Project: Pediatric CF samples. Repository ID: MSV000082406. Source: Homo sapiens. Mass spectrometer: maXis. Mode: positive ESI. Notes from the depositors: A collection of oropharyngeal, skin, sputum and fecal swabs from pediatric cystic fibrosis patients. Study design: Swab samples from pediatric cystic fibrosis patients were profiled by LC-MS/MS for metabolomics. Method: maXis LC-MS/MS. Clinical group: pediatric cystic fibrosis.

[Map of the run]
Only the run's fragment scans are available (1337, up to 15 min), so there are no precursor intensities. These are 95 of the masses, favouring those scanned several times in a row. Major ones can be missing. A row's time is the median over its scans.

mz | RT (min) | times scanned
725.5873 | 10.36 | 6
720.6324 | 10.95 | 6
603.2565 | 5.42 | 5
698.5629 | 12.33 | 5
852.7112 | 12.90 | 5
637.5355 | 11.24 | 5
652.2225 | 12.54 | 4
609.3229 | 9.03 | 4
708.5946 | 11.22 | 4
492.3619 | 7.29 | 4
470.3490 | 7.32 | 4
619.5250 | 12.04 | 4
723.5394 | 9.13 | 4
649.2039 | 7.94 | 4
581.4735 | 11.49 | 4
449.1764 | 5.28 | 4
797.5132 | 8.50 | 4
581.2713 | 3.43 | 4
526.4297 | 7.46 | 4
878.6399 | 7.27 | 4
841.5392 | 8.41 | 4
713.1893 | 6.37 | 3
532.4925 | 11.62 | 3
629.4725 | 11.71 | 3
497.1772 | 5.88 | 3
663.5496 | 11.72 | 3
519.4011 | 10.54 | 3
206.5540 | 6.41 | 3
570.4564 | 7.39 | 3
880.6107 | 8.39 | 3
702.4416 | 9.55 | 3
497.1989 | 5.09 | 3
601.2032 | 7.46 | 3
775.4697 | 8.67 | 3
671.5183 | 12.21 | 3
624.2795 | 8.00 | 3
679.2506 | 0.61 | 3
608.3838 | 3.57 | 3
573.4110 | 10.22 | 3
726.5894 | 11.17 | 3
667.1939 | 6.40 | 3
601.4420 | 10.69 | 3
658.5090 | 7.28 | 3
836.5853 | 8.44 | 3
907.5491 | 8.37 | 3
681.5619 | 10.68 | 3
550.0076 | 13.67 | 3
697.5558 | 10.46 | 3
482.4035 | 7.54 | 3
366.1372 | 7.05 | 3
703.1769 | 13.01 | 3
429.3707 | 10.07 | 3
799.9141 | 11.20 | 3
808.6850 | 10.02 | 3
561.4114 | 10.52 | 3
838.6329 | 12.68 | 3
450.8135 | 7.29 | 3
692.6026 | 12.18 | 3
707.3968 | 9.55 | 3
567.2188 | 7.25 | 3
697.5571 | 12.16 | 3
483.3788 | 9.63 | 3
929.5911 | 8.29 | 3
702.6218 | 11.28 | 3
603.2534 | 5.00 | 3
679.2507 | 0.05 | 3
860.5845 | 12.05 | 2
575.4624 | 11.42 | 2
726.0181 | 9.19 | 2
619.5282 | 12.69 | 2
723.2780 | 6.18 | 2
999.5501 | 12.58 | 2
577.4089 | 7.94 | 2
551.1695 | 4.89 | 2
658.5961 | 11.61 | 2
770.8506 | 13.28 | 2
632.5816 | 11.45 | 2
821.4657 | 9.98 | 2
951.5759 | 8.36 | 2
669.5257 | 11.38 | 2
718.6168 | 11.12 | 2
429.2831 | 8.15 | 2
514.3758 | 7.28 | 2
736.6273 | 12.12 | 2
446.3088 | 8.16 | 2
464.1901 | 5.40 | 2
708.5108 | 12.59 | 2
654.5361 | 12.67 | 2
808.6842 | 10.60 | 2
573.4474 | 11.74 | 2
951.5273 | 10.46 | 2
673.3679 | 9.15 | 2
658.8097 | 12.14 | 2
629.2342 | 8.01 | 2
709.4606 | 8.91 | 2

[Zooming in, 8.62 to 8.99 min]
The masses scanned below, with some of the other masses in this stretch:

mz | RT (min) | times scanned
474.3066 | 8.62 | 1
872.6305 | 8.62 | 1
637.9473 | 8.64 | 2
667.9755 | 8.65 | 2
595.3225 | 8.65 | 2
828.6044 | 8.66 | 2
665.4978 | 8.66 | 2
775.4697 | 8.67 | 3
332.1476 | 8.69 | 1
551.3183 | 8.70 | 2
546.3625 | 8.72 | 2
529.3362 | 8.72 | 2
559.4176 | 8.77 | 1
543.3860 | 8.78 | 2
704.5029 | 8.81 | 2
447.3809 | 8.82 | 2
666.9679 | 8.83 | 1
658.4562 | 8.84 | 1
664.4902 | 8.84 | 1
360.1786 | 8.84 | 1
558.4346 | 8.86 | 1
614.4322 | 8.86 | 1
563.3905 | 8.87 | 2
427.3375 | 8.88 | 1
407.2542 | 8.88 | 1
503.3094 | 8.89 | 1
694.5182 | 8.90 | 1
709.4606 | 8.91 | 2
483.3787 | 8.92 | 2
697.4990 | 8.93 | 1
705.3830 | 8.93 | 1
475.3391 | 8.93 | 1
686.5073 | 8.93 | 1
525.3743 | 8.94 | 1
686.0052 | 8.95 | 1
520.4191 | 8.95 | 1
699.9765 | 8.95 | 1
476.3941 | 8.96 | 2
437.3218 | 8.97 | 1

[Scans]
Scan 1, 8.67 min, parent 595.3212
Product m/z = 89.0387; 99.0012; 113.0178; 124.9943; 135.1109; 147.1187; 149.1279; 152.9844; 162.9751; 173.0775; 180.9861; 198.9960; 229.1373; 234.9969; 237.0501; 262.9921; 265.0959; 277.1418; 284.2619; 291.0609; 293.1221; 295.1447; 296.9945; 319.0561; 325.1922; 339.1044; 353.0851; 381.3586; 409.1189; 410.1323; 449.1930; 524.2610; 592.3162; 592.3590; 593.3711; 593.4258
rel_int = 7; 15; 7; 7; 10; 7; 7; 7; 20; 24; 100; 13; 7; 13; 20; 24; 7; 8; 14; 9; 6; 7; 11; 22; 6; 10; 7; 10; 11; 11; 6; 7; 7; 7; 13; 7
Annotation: Fragments with one fitting formula: 149.1279 C6H17N2O2+, 89.0387 C7H5+.

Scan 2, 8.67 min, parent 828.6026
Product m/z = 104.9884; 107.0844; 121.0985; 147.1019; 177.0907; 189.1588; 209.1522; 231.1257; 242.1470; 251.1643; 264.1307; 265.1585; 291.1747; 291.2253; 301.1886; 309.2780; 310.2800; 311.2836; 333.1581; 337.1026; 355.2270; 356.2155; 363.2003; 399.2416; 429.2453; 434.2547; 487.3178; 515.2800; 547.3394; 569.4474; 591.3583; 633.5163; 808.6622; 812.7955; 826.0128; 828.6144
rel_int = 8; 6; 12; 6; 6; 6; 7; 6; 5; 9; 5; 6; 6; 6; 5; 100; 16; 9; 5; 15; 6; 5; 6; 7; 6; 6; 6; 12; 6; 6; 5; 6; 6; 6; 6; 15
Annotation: [M+NH4]+ of C42H82O14; a weak lead is CCCCCCCCC=CCCCCCCCC(=O)OCCOCCOCCOCCOCCOCCOCCOCCOCCOCCOCCOCCO or something close to it. A better scan would help confirm this. Estimated probability 0.52.
Peaks:
m/z 107.0844 C8H11+
m/z 147.1019 C7H15O3+
m/z 177.0907 C11H13O2+
m/z 209.1522 C13H21O2+
m/z 251.1643 C15H23O3+
m/z 265.1585 C19H21O+
m/z 291.1747 C21H23O+
m/z 309.2780 C20H37O2+
m/z 355.2270 C23H31O3+
m/z 363.2003 C17H31O8+
m/z 429.2453 C22H37O8+
m/z 434.2547 C24H36NO6+
m/z 591.3583 C26H55O14+

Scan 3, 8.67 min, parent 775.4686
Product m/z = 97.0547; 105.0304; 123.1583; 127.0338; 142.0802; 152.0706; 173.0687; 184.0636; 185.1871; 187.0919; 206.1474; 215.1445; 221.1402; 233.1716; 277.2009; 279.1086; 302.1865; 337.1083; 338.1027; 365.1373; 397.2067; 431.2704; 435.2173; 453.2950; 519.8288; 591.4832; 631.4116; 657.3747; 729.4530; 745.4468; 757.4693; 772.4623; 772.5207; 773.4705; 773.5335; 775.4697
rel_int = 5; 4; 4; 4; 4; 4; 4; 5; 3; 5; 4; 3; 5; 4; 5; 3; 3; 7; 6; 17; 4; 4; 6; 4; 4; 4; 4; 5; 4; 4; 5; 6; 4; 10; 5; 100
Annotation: Fragments with one fitting formula: 152.0706 C8H10NO2+.

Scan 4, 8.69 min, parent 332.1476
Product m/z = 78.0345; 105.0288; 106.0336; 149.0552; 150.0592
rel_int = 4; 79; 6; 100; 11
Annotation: Ion formula probably C18H22NO5+. Another ion of the same compound would help confirm this. Some main peaks are unassigned, so the spectrum may be mixed.

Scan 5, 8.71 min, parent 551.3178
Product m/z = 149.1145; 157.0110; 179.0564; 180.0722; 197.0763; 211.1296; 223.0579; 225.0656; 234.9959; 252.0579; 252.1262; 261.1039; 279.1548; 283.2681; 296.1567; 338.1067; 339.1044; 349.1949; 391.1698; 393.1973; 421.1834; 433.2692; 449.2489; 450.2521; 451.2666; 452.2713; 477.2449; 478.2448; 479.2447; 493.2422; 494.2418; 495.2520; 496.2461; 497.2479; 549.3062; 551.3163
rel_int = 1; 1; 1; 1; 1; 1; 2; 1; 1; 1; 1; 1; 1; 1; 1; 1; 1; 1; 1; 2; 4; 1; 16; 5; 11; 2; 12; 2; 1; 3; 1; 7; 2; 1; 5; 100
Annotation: C28H48NaO9+; most likely C28H48O9 as [M+Na]+. No structure assigned. Another ion of the same compound would help confirm this. Estimated probability 0.77.
Peaks:
m/z 157.0110 C4H6NaO5+
m/z 211.1296 C10H20NaO3+
m/z 223.0579 C9H12NaO5+
m/z 279.1548 C14H24NaO4+
m/z 339.1044 C14H20NaO8+
m/z 391.1698 C19H28NaO7+
m/z 421.1834 C20H30NaO8+
m/z 449.2489 C23H38NaO7+
m/z 477.2449 C24H38NaO8+ loss of C4H10O
m/z 551.3163 C28H48NaO9+ (precursor)

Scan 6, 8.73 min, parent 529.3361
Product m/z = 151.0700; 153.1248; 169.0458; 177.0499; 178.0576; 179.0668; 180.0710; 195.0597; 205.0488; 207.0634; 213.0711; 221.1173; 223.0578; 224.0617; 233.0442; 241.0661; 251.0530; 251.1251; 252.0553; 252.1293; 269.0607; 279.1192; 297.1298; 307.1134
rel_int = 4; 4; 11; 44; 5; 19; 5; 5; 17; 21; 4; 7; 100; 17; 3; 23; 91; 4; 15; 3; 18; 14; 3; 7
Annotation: Appears at about the same time as scan 5, and the two masses fit one molecule, C28H48O9, as [M+Na]+ there and [M+H]+ here. The ion is then C28H49O9+.

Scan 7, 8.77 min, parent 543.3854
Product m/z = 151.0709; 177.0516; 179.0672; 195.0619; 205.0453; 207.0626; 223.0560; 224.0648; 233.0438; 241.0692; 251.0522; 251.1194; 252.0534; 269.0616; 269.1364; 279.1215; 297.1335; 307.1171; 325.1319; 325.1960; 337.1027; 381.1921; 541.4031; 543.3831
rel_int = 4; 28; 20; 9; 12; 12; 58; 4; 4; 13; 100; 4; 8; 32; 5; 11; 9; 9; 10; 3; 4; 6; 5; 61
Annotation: Ion formula probably C28H56NaO8+. Another ion of the same compound would help confirm this.

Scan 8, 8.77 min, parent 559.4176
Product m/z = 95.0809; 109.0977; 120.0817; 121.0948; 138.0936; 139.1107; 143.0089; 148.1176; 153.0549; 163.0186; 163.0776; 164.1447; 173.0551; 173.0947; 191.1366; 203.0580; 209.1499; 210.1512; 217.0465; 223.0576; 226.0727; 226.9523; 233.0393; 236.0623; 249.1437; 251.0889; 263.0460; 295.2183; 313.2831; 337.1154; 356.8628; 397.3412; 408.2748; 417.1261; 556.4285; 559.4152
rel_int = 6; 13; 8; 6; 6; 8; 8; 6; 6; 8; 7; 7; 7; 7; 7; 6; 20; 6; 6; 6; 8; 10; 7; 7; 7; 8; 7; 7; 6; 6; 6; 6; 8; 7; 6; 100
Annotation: Fragments with one fitting formula: 173.0551 C6H9N2O4+, 153.0549 C8H9O3+.

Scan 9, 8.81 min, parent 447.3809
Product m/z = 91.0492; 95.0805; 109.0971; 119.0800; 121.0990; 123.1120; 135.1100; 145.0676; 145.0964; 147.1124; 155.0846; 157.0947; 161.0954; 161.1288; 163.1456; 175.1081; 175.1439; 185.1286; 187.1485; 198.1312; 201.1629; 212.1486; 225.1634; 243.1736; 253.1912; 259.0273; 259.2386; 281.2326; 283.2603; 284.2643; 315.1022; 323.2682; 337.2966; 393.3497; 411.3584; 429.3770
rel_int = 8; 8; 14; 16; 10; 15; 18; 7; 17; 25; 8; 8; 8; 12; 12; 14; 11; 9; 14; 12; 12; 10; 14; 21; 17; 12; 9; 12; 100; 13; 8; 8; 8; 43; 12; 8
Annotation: Ion formula probably C29H51O3+. Some main peaks are unassigned, so the spectrum may be mixed.

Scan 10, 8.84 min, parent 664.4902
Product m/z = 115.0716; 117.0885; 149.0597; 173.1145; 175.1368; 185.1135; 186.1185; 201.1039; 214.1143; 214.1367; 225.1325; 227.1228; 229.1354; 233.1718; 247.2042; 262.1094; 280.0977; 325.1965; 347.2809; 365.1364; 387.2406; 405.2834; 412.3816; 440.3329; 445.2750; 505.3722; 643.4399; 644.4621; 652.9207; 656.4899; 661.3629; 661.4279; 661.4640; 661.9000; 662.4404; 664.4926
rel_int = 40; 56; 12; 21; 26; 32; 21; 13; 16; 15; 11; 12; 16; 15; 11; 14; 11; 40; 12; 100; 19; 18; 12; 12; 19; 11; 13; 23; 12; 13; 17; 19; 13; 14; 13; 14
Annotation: Ion formula probably C35H71NO8P+. A better scan would help confirm this.

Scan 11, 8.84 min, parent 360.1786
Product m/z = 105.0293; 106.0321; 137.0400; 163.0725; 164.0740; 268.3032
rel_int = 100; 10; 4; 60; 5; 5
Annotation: Ion formula probably C20H26NO5+. Another ion of the same compound would help confirm this. Some main peaks are unassigned, so the spectrum may be mixed.

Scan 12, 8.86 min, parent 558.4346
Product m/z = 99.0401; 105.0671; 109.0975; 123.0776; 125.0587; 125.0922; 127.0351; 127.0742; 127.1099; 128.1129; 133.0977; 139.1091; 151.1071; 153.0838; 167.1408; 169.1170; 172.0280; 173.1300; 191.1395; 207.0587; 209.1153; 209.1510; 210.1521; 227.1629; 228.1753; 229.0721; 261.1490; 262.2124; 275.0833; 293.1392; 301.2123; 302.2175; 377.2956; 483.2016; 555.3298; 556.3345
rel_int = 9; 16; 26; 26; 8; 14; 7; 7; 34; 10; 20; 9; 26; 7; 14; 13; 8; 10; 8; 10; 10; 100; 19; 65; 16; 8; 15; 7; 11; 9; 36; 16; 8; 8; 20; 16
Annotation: Ion formula probably C31H60NO7+. A better scan would help confirm this. Some main peaks are unassigned, so the spectrum may be mixed.

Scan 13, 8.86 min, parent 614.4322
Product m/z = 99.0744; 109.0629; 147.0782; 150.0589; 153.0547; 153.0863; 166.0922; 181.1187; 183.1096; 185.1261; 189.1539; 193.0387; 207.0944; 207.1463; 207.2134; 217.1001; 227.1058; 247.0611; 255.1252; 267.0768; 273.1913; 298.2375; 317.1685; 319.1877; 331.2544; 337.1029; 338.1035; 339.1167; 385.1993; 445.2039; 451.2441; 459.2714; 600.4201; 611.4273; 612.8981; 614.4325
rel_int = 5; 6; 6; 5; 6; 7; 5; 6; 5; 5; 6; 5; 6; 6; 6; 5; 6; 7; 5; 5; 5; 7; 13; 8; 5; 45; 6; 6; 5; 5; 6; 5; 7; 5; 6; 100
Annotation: Fragments with one fitting formula: 153.0547 C8H9O3+.

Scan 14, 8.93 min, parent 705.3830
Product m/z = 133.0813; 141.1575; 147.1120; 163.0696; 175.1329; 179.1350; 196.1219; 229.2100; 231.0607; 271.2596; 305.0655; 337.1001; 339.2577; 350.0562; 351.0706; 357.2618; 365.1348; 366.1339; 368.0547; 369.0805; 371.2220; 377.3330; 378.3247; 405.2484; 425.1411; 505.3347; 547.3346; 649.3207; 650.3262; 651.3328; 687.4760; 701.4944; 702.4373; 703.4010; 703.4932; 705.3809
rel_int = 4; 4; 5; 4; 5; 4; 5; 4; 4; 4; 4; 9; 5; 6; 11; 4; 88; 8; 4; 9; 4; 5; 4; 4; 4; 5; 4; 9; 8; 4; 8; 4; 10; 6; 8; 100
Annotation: Losses from the precursor: C4H8 to 649.3207. Fragments with one fitting formula: 147.1120 C6H15N2O2+.

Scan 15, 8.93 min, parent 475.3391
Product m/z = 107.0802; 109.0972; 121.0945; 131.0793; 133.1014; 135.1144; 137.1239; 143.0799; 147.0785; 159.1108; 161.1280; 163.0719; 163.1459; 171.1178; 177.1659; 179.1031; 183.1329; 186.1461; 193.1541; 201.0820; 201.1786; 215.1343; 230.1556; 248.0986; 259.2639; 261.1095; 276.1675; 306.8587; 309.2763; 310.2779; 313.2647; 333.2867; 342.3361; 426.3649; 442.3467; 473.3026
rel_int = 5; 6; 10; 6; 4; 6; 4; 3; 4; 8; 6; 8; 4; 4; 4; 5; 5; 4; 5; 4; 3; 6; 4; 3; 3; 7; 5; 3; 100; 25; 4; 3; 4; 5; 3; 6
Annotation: Ion formula probably C29H47O5+. A better scan would help confirm this. Estimated probability 0.86.
Peaks:
m/z 133.1014 C10H13+
m/z 309.2763 C20H37O2+

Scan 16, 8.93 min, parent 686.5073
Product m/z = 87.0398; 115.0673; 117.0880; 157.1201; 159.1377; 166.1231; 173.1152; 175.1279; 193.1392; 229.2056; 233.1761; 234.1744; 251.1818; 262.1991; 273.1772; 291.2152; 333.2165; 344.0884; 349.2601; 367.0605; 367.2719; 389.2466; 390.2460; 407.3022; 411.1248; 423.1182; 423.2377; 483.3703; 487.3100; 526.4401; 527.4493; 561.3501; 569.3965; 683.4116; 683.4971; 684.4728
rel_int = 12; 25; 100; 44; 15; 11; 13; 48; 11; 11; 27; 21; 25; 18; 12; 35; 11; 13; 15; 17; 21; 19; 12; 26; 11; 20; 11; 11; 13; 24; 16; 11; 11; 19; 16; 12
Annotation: Fragments with one fitting formula: 159.1377 C9H19O2+.

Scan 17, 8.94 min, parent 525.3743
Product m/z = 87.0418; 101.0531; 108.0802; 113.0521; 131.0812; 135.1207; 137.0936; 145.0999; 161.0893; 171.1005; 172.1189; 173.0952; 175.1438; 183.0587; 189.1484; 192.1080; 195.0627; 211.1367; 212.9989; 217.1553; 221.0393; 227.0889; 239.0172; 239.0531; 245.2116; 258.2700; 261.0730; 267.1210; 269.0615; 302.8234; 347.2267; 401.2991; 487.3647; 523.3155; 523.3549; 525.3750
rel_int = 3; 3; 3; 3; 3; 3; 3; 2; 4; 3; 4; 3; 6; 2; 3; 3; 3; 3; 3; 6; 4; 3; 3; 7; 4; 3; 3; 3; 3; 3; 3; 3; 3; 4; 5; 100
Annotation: Ion formula probably C28H54NaO7+. Another ion of the same compound would help confirm this.

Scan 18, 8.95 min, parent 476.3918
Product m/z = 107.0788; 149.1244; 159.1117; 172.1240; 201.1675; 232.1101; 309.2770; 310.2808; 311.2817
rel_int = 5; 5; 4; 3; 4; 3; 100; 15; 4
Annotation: C26H54NO6+; most likely C26H50O6 as [M+NH4]+. No structure assigned. Some main peaks are unassigned, so the spectrum may be mixed.

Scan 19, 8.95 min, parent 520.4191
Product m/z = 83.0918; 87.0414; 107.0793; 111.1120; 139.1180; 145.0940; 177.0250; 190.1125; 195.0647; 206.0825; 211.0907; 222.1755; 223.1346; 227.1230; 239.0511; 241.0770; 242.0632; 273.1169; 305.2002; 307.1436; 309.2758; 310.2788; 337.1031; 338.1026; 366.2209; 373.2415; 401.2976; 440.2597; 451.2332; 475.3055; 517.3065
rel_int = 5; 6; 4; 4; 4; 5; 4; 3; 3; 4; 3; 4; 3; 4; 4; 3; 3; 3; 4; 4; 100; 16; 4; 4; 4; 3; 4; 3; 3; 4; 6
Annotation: Ion formula probably C28H58NO7+. A better scan would help confirm this. Some main peaks are unassigned, so the spectrum may be mixed.

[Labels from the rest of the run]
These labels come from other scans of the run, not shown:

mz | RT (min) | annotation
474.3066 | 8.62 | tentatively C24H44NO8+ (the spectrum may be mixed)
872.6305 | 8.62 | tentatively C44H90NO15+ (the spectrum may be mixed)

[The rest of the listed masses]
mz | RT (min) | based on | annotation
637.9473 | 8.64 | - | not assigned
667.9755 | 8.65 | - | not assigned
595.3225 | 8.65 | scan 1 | not assigned
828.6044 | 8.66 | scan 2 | tentatively CCCCCCCCC=CCCCCCCCC(=O)OCCOCCOCCOCCOCCOCCOCCOCCOCCOCCOCCOCCO or an isomer, C42H82O14 [M+NH4]+, usually a lab contaminant
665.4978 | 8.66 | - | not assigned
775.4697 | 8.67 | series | probably an ethoxylated polymer, in a series 44.026 Da apart in neutral mass
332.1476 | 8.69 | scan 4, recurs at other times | tentatively C18H22NO5+ (the spectrum may be mixed) (perhaps background, or a peak's tail)
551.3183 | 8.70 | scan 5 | probably C28H48O9 [M+Na]+
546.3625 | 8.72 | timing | probably [M+NH4]+ of the molecule that gives 551.3183 (C28H48O9)
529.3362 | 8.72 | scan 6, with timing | probably [M+H]+ of the molecule that gives 551.3183 (C28H48O9)
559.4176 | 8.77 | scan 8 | not assigned
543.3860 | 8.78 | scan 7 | tentatively C28H56NaO8+
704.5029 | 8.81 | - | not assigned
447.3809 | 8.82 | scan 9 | tentatively C29H51O3+ (the spectrum may be mixed)
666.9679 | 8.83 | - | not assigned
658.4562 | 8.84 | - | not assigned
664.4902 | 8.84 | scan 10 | tentatively C35H71NO8P+
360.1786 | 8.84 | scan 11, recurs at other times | tentatively C20H26NO5+ (the spectrum may be mixed) (perhaps background, or a peak's tail)
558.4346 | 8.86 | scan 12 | tentatively C31H60NO7+ (the spectrum may be mixed)
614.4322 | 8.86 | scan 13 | not assigned
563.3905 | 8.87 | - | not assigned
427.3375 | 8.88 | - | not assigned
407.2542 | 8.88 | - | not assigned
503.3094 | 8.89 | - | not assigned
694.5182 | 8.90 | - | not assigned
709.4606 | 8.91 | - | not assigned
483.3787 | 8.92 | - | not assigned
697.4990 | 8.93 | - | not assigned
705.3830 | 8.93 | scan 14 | not assigned
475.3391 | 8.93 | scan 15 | tentatively C29H47O5+
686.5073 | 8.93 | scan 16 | not assigned
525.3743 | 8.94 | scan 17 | tentatively C28H54NaO7+
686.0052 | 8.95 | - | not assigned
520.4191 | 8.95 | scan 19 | tentatively C28H58NO7+ (the spectrum may be mixed)
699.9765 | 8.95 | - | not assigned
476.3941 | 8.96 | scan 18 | probably C26H50O6 [M+NH4]+ (the spectrum may be mixed)
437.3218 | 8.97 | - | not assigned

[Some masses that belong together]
- At 8.70 min, 3 masses probably come from one molecule, C28H48O9: 551.3183 [M+Na]+, 529.3362 [M+H]+ and 546.3625 [M+NH4]+.